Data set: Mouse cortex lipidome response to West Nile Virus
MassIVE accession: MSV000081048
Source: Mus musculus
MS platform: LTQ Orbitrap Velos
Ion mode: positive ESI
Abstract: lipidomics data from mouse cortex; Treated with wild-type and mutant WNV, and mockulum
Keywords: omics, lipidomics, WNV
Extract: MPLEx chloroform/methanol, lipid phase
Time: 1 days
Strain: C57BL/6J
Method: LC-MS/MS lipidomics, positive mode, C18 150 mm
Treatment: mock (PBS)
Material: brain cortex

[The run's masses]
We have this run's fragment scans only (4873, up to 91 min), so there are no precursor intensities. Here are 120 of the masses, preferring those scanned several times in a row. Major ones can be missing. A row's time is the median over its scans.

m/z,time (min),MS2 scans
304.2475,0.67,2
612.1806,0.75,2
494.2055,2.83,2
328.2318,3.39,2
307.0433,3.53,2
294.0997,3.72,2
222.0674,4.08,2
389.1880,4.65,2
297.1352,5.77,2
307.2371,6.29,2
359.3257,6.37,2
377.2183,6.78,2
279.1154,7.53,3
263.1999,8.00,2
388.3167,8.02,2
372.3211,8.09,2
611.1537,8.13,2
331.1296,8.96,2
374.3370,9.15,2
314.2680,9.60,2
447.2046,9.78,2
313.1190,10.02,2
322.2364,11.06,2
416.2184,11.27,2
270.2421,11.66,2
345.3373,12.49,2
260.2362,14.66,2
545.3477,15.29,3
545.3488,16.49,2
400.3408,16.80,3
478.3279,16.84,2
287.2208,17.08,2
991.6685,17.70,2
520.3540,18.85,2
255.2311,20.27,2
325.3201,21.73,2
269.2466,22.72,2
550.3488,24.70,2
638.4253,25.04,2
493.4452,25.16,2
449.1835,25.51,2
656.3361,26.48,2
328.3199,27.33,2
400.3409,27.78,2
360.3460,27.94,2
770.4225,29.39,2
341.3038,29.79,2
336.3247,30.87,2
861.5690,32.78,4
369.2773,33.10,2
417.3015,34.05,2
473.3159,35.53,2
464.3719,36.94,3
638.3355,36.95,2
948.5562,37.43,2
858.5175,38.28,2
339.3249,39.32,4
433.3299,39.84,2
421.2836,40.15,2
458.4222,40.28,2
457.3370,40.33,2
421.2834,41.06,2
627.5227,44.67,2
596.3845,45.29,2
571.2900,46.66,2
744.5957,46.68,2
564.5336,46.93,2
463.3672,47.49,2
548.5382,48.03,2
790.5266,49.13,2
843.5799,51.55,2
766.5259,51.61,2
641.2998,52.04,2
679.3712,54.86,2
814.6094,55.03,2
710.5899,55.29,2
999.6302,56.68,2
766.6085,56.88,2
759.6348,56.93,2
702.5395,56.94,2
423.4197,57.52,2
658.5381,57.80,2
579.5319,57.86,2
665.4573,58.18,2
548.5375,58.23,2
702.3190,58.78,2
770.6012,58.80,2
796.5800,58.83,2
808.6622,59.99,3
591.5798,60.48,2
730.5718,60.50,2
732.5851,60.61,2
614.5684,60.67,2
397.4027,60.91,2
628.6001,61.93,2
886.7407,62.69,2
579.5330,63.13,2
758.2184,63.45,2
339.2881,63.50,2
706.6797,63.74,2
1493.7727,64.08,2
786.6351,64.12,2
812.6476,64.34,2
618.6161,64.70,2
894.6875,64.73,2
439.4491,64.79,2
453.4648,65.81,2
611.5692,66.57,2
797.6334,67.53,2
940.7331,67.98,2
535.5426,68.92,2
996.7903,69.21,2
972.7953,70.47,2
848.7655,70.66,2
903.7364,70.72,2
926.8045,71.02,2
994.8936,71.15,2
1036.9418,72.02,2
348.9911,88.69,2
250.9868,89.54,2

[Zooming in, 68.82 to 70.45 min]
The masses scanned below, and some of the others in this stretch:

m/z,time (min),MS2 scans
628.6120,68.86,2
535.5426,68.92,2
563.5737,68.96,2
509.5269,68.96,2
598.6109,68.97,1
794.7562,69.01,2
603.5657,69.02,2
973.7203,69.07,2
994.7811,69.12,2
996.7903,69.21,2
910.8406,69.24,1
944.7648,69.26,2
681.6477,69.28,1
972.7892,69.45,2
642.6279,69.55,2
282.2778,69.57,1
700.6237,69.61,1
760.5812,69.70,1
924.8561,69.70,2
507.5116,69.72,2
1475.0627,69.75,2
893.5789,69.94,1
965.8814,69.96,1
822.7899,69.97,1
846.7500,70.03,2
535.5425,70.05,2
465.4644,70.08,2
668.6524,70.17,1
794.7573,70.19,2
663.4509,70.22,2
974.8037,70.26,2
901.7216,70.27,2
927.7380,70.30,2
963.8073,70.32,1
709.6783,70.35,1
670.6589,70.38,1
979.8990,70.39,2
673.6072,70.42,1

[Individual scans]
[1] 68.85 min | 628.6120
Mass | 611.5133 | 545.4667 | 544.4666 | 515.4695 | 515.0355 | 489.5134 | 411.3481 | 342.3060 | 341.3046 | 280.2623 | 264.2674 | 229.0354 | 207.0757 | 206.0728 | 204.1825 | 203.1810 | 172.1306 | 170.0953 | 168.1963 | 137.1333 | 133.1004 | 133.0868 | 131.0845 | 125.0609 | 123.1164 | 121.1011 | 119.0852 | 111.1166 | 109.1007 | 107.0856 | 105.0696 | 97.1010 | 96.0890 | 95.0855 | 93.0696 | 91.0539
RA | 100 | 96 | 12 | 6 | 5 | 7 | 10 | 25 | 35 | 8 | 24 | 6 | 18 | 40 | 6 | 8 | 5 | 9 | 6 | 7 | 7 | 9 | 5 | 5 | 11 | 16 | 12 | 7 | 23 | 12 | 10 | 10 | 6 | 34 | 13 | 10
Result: Fragments with one fitting formula: 133.1004 C10H13+, 123.1164 C9H15+, 121.1011 C9H13+, 119.0852 C9H11+, 111.1166 C8H15+, 109.1007 C8H13+, 107.0856 C8H11+, 105.0696 C8H9+, 97.1010 C7H13+, 95.0855 C7H11+, 93.0696 C7H9+, 91.0539 C7H7+. No confident formula. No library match.

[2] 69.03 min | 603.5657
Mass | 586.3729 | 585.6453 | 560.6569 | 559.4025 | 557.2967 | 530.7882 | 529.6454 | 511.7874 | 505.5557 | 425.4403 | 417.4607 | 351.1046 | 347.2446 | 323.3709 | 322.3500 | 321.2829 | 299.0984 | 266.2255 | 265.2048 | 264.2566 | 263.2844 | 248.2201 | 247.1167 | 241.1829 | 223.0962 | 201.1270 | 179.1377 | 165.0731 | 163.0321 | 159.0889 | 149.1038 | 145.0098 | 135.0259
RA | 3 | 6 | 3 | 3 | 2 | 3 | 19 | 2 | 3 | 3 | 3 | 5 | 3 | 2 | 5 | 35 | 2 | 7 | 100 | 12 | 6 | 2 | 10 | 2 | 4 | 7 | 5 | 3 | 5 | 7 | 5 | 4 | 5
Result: Best ion formula, uncertain: C38H76NaO3+. This ion alone may not settle the call.

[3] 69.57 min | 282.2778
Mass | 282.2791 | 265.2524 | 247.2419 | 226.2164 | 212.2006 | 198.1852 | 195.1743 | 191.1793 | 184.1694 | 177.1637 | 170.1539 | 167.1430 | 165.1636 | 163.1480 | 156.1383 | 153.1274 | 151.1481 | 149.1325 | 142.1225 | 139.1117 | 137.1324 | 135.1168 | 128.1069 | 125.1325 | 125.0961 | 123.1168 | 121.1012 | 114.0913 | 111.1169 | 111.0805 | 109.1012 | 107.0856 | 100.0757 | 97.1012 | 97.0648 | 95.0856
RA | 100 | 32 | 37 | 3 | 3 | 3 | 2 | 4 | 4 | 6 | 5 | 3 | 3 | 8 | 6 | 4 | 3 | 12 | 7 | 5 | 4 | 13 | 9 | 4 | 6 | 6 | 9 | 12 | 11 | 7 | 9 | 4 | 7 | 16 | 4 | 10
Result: A weak lead: FA 18:1 amide, C18H35NO, [M+H]+. Confidence 0.50.
Annotated peaks:
  95.0856 C7H11+ (C11H25NO lost)
  97.0648 C6H9O+ (C12H27N lost)
  97.1012 C7H13+ (C11H23NO lost)
  100.0757 C5H10NO+ (C13H26 lost)
  107.0856 C8H11+
  109.1012 C8H13+ (C10H23NO lost)
  111.0805 C7H11O+ (C11H25N lost)
  111.1169 C8H15+ (C10H21NO lost)
  114.0913 C6H12NO+ (C12H24 lost)
  121.1012 C9H13+
  123.1168 C9H15+ (C9H21NO lost)
  125.0961 C8H13O+ (C10H23N lost)
  125.1325 C9H17+ (C9H19NO lost)
  128.1069 C7H14NO+ (C11H22 lost)
  135.1168 C10H15+
  137.1324 C10H17+ (C8H19NO lost)
  139.1117 C9H15O+ (C9H21N lost)
  142.1225 C8H16NO+ (C10H20 lost)
  149.1325 C11H17+
  151.1481 C11H19+ (C7H17NO lost)
  153.1274 C10H17O+ (C8H19N lost)
  156.1383 C9H18NO+ (C9H18 lost)
  165.1636 C12H21+ (C6H15NO lost)
  167.1430 C11H19O+ (C7H17N lost)
  170.1539 C10H20NO+ (C8H16 lost)
  184.1694 C11H22NO+ (C7H14 lost)
  195.1743 C13H23O+ (C5H13N lost)
  198.1852 C12H24NO+ (C6H12 lost)
  212.2006 C13H26NO+ (C5H10 lost)
  226.2164 C14H28NO+ (C4H8 lost)
  247.2419 C18H31+ (H2O + NH3 lost)
  265.2524 C18H33O+ (NH3 lost)
  282.2791 C18H36NO+ precursor

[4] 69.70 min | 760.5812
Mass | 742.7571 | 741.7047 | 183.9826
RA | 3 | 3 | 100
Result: Best ion formula, uncertain: C42H83NO8P+. A better scan would help confirm this. Some main peaks are unassigned, so the spectrum may be mixed.

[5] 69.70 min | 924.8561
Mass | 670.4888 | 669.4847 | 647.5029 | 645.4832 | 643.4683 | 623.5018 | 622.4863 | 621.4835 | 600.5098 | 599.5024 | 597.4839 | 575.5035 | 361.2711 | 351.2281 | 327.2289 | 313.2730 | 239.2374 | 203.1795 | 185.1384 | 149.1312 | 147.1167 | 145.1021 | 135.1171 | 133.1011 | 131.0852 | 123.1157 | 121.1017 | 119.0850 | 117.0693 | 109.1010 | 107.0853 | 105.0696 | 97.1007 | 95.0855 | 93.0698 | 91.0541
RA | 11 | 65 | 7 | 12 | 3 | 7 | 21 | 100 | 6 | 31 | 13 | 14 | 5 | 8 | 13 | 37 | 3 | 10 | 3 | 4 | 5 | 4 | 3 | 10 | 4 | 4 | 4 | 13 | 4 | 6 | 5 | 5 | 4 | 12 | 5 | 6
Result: Fragments with one fitting formula: 147.1167 C11H15+, 133.1011 C10H13+, 119.0850 C9H11+, 109.1010 C8H13+, 95.0855 C7H11+, 91.0541 C7H7+. No confident formula. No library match.

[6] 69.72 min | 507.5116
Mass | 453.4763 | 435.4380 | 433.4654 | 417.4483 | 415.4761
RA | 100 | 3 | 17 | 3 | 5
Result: Best ion formula, uncertain: C34H67O2+. A better scan would help confirm this.

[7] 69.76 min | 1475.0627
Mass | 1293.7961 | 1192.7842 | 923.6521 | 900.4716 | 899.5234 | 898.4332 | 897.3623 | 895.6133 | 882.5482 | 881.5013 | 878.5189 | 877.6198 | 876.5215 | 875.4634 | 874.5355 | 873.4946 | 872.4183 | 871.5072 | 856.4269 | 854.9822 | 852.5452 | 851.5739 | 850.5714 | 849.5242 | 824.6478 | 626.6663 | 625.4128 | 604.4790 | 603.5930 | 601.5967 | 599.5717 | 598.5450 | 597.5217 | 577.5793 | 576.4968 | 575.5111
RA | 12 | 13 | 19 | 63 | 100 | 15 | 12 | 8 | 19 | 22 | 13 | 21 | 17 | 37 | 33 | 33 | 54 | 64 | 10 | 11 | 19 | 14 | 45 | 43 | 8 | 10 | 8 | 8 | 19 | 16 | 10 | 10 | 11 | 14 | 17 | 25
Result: Best ion formula, uncertain: C81H154NO17P2+. Some main peaks are unassigned, so the spectrum may be mixed.

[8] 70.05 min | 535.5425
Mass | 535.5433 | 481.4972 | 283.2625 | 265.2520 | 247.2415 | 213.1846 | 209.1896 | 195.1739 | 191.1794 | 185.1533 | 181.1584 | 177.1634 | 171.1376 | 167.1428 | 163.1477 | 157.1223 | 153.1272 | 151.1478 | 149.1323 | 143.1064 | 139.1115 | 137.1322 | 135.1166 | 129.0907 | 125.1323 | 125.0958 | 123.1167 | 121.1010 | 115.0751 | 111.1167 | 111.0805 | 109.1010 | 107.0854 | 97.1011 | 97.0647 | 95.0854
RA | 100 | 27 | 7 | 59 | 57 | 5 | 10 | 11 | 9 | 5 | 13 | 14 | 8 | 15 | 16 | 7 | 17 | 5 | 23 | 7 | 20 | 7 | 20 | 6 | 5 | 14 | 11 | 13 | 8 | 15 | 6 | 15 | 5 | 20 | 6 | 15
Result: Ion C36H71O2+, likely [M+H]+ of C36H70O2; structure open. Confidence 0.82. Likely class: Fatty Acyls.
Annotated peaks:
  95.0854 C7H11+
  97.0647 C6H9O+
  97.1011 C7H13+
  107.0854 C8H11+
  109.1010 C8H13+
  111.0805 C7H11O+
  111.1167 C8H15+
  115.0751 C6H11O2+
  121.1010 C9H13+
  123.1167 C9H15+
  125.0958 C8H13O+
  125.1323 C9H17+
  129.0907 C7H13O2+
  135.1166 C10H15+
  137.1322 C10H17+
  139.1115 C9H15O+
  143.1064 C8H15O2+
  149.1323 C11H17+
  151.1478 C11H19+
  153.1272 C10H17O+
  157.1223 C9H17O2+
  163.1477 C12H19+
  167.1428 C11H19O+
  171.1376 C10H19O2+
  177.1634 C13H21+
  181.1584 C12H21O+
  185.1533 C11H21O2+
  191.1794 C14H23+
  195.1739 C13H23O+
  209.1896 C14H25O+
  213.1846 C13H25O2+
  247.2415 C18H31+
  265.2520 C18H33O+
  283.2625 C18H35O2+
  481.4972 C32H65O2+ (C4H6 lost)
  535.5433 C36H71O2+ precursor

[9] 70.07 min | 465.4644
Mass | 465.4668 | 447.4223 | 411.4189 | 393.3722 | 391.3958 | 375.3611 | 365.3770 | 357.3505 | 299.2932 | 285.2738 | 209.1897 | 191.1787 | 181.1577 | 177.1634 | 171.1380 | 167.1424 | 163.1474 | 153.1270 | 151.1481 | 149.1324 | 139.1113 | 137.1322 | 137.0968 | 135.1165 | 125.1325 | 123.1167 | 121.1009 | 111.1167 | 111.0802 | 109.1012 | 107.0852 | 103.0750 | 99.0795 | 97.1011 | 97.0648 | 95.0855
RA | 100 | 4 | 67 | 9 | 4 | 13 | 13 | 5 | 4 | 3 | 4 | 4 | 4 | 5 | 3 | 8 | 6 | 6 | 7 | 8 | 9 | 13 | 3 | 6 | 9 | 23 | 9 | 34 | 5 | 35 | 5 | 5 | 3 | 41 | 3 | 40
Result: Formula candidates: C31H61O2+ 0.88. Under C31H61O2+: assigned ions: 411.4189 C27H55O2+, 393.3722 C26H49O2+, 365.3770 C25H49O+, 299.2932 C19H39O2+, 209.1897 C14H25O+, 191.1787 C14H23+, 181.1577 C12H21O+, 177.1634 C13H21+, 171.1380 C10H19O2+, 167.1424 C11H19O+, 163.1474 C12H19+, 153.1270 C10H17O+, 151.1481 C11H19+, 149.1324 C11H17+, 139.1113 C9H15O+, 137.1322 C10H17+, 137.0968 C9H13O+, 135.1165 C10H15+, 125.1325 C9H17+, 123.1167 C9H15+, 121.1009 C9H13+, 111.1167 C8H15+, 111.0802 C7H11O+, 109.1012 C8H13+, 107.0852 C8H11+, 103.0750 C5H11O2+, 99.0795 C6H11O+, 97.1011 C7H13+, 97.0648 C6H9O+, 95.0855 C7H11+. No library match.

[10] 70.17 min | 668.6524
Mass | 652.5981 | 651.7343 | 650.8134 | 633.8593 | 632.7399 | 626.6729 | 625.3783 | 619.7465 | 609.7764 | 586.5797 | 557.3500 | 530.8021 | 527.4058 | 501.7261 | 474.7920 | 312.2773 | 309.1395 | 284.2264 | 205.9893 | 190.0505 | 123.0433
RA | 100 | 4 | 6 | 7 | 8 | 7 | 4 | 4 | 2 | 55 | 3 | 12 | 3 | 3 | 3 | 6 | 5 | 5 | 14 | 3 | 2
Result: Reads as inorganic or metal-containing ion. Confidence 0.65.

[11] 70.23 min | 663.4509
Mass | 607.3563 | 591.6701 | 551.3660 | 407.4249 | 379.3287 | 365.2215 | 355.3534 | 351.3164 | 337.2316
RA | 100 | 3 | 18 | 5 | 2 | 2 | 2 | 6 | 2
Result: Ion formula C42H64O4P+; adduct and structure open. A better scan would help confirm this.

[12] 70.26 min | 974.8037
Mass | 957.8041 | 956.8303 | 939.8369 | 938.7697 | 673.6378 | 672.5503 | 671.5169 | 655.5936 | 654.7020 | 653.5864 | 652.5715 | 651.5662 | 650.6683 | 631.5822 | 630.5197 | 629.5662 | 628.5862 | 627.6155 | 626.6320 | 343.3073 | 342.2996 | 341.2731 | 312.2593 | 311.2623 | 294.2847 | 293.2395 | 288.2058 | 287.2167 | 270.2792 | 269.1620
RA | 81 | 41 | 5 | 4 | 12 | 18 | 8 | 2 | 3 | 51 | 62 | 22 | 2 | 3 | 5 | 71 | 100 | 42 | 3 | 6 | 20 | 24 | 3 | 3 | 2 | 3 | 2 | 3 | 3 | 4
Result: Best ion formula, uncertain: C63H106NO6+. What was isolated is the M+2 isotope of that ion. Confidence 0.52.

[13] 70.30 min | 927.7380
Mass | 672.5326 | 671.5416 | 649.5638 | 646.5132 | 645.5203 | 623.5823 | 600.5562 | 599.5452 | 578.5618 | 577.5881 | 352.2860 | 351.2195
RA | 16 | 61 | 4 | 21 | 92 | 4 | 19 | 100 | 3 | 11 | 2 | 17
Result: Ion formula C59H100NaO6+; adduct and structure open. A better scan would help confirm this. Confidence 0.96.
Annotated peaks:
  645.5203 C42H70NaO3+
  671.5416 C46H71O3+

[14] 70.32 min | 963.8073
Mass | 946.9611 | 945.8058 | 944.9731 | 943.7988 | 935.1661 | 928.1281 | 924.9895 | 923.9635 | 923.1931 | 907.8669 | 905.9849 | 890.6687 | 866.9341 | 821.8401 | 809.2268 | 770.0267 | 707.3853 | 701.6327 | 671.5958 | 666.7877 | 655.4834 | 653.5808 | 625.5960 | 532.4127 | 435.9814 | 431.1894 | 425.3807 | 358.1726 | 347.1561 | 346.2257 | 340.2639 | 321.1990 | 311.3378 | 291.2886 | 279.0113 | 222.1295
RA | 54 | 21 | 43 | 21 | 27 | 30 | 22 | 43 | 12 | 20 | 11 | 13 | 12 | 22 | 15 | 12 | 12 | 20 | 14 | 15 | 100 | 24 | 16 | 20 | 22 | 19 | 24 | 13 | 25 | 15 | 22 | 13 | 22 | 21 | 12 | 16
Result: Best ion formula, uncertain: C61H107N2O6+. This ion alone may not settle the call.

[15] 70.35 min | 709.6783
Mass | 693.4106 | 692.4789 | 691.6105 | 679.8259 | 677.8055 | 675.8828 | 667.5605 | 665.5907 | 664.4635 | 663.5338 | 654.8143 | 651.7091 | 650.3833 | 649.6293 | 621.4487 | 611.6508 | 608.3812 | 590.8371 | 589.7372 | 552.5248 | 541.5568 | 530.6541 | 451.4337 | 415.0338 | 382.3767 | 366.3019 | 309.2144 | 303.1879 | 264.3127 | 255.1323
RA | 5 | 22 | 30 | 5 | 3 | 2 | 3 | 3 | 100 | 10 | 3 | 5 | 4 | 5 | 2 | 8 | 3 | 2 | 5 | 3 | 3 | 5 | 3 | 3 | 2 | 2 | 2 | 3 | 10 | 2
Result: Best ion formula, uncertain: C44H89N2O4+. This ion alone may not settle the call. Some main peaks are unassigned, so the spectrum may be mixed.

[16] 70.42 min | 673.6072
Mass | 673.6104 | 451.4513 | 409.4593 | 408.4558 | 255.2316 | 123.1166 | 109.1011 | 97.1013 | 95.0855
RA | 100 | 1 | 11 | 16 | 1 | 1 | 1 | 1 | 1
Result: Best ion formula, uncertain: C42H82NaO4+. This ion alone may not settle the call.

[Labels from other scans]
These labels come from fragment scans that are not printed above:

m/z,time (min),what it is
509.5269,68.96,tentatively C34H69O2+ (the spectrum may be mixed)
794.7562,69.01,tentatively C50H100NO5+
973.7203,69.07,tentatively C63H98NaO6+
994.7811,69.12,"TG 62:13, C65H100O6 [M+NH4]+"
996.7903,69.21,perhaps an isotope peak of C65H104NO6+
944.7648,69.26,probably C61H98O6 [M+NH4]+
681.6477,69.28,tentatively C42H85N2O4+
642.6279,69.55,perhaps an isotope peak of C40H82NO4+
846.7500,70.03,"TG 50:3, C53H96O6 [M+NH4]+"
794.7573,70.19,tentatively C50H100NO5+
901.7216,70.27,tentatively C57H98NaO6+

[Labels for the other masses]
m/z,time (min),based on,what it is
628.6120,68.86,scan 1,unknown
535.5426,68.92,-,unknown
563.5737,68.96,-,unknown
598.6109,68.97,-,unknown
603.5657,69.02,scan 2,tentatively C38H76NaO3+
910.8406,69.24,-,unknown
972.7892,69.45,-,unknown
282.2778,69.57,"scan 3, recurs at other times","tentatively FA 18:1 amide, C18H35NO [M+H]+, usually a lab contaminant (perhaps background, or a peak's tail)"
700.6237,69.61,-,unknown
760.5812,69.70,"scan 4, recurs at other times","tentatively C42H83NO8P+ (the spectrum may be mixed) (perhaps background, or a peak's tail)"
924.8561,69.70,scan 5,unknown
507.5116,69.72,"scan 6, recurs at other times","tentatively C34H67O2+ (perhaps background, or a peak's tail)"
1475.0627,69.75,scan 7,tentatively C81H154NO17P2+ (the spectrum may be mixed)
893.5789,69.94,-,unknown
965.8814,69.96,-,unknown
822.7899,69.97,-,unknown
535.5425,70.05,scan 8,probably C36H70O2 [M+H]+
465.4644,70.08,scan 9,unknown
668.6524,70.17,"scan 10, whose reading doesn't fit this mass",unknown
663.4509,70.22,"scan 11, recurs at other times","probably C42H64O4P+ (perhaps background, or a peak's tail)"
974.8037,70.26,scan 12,perhaps an isotope peak of C63H106NO6+
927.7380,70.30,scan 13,probably C59H100NaO6+
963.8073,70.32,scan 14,tentatively C61H107N2O6+
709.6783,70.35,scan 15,tentatively C44H89N2O4+ (the spectrum may be mixed)
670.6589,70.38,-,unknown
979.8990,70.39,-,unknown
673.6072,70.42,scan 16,tentatively C42H82NaO4+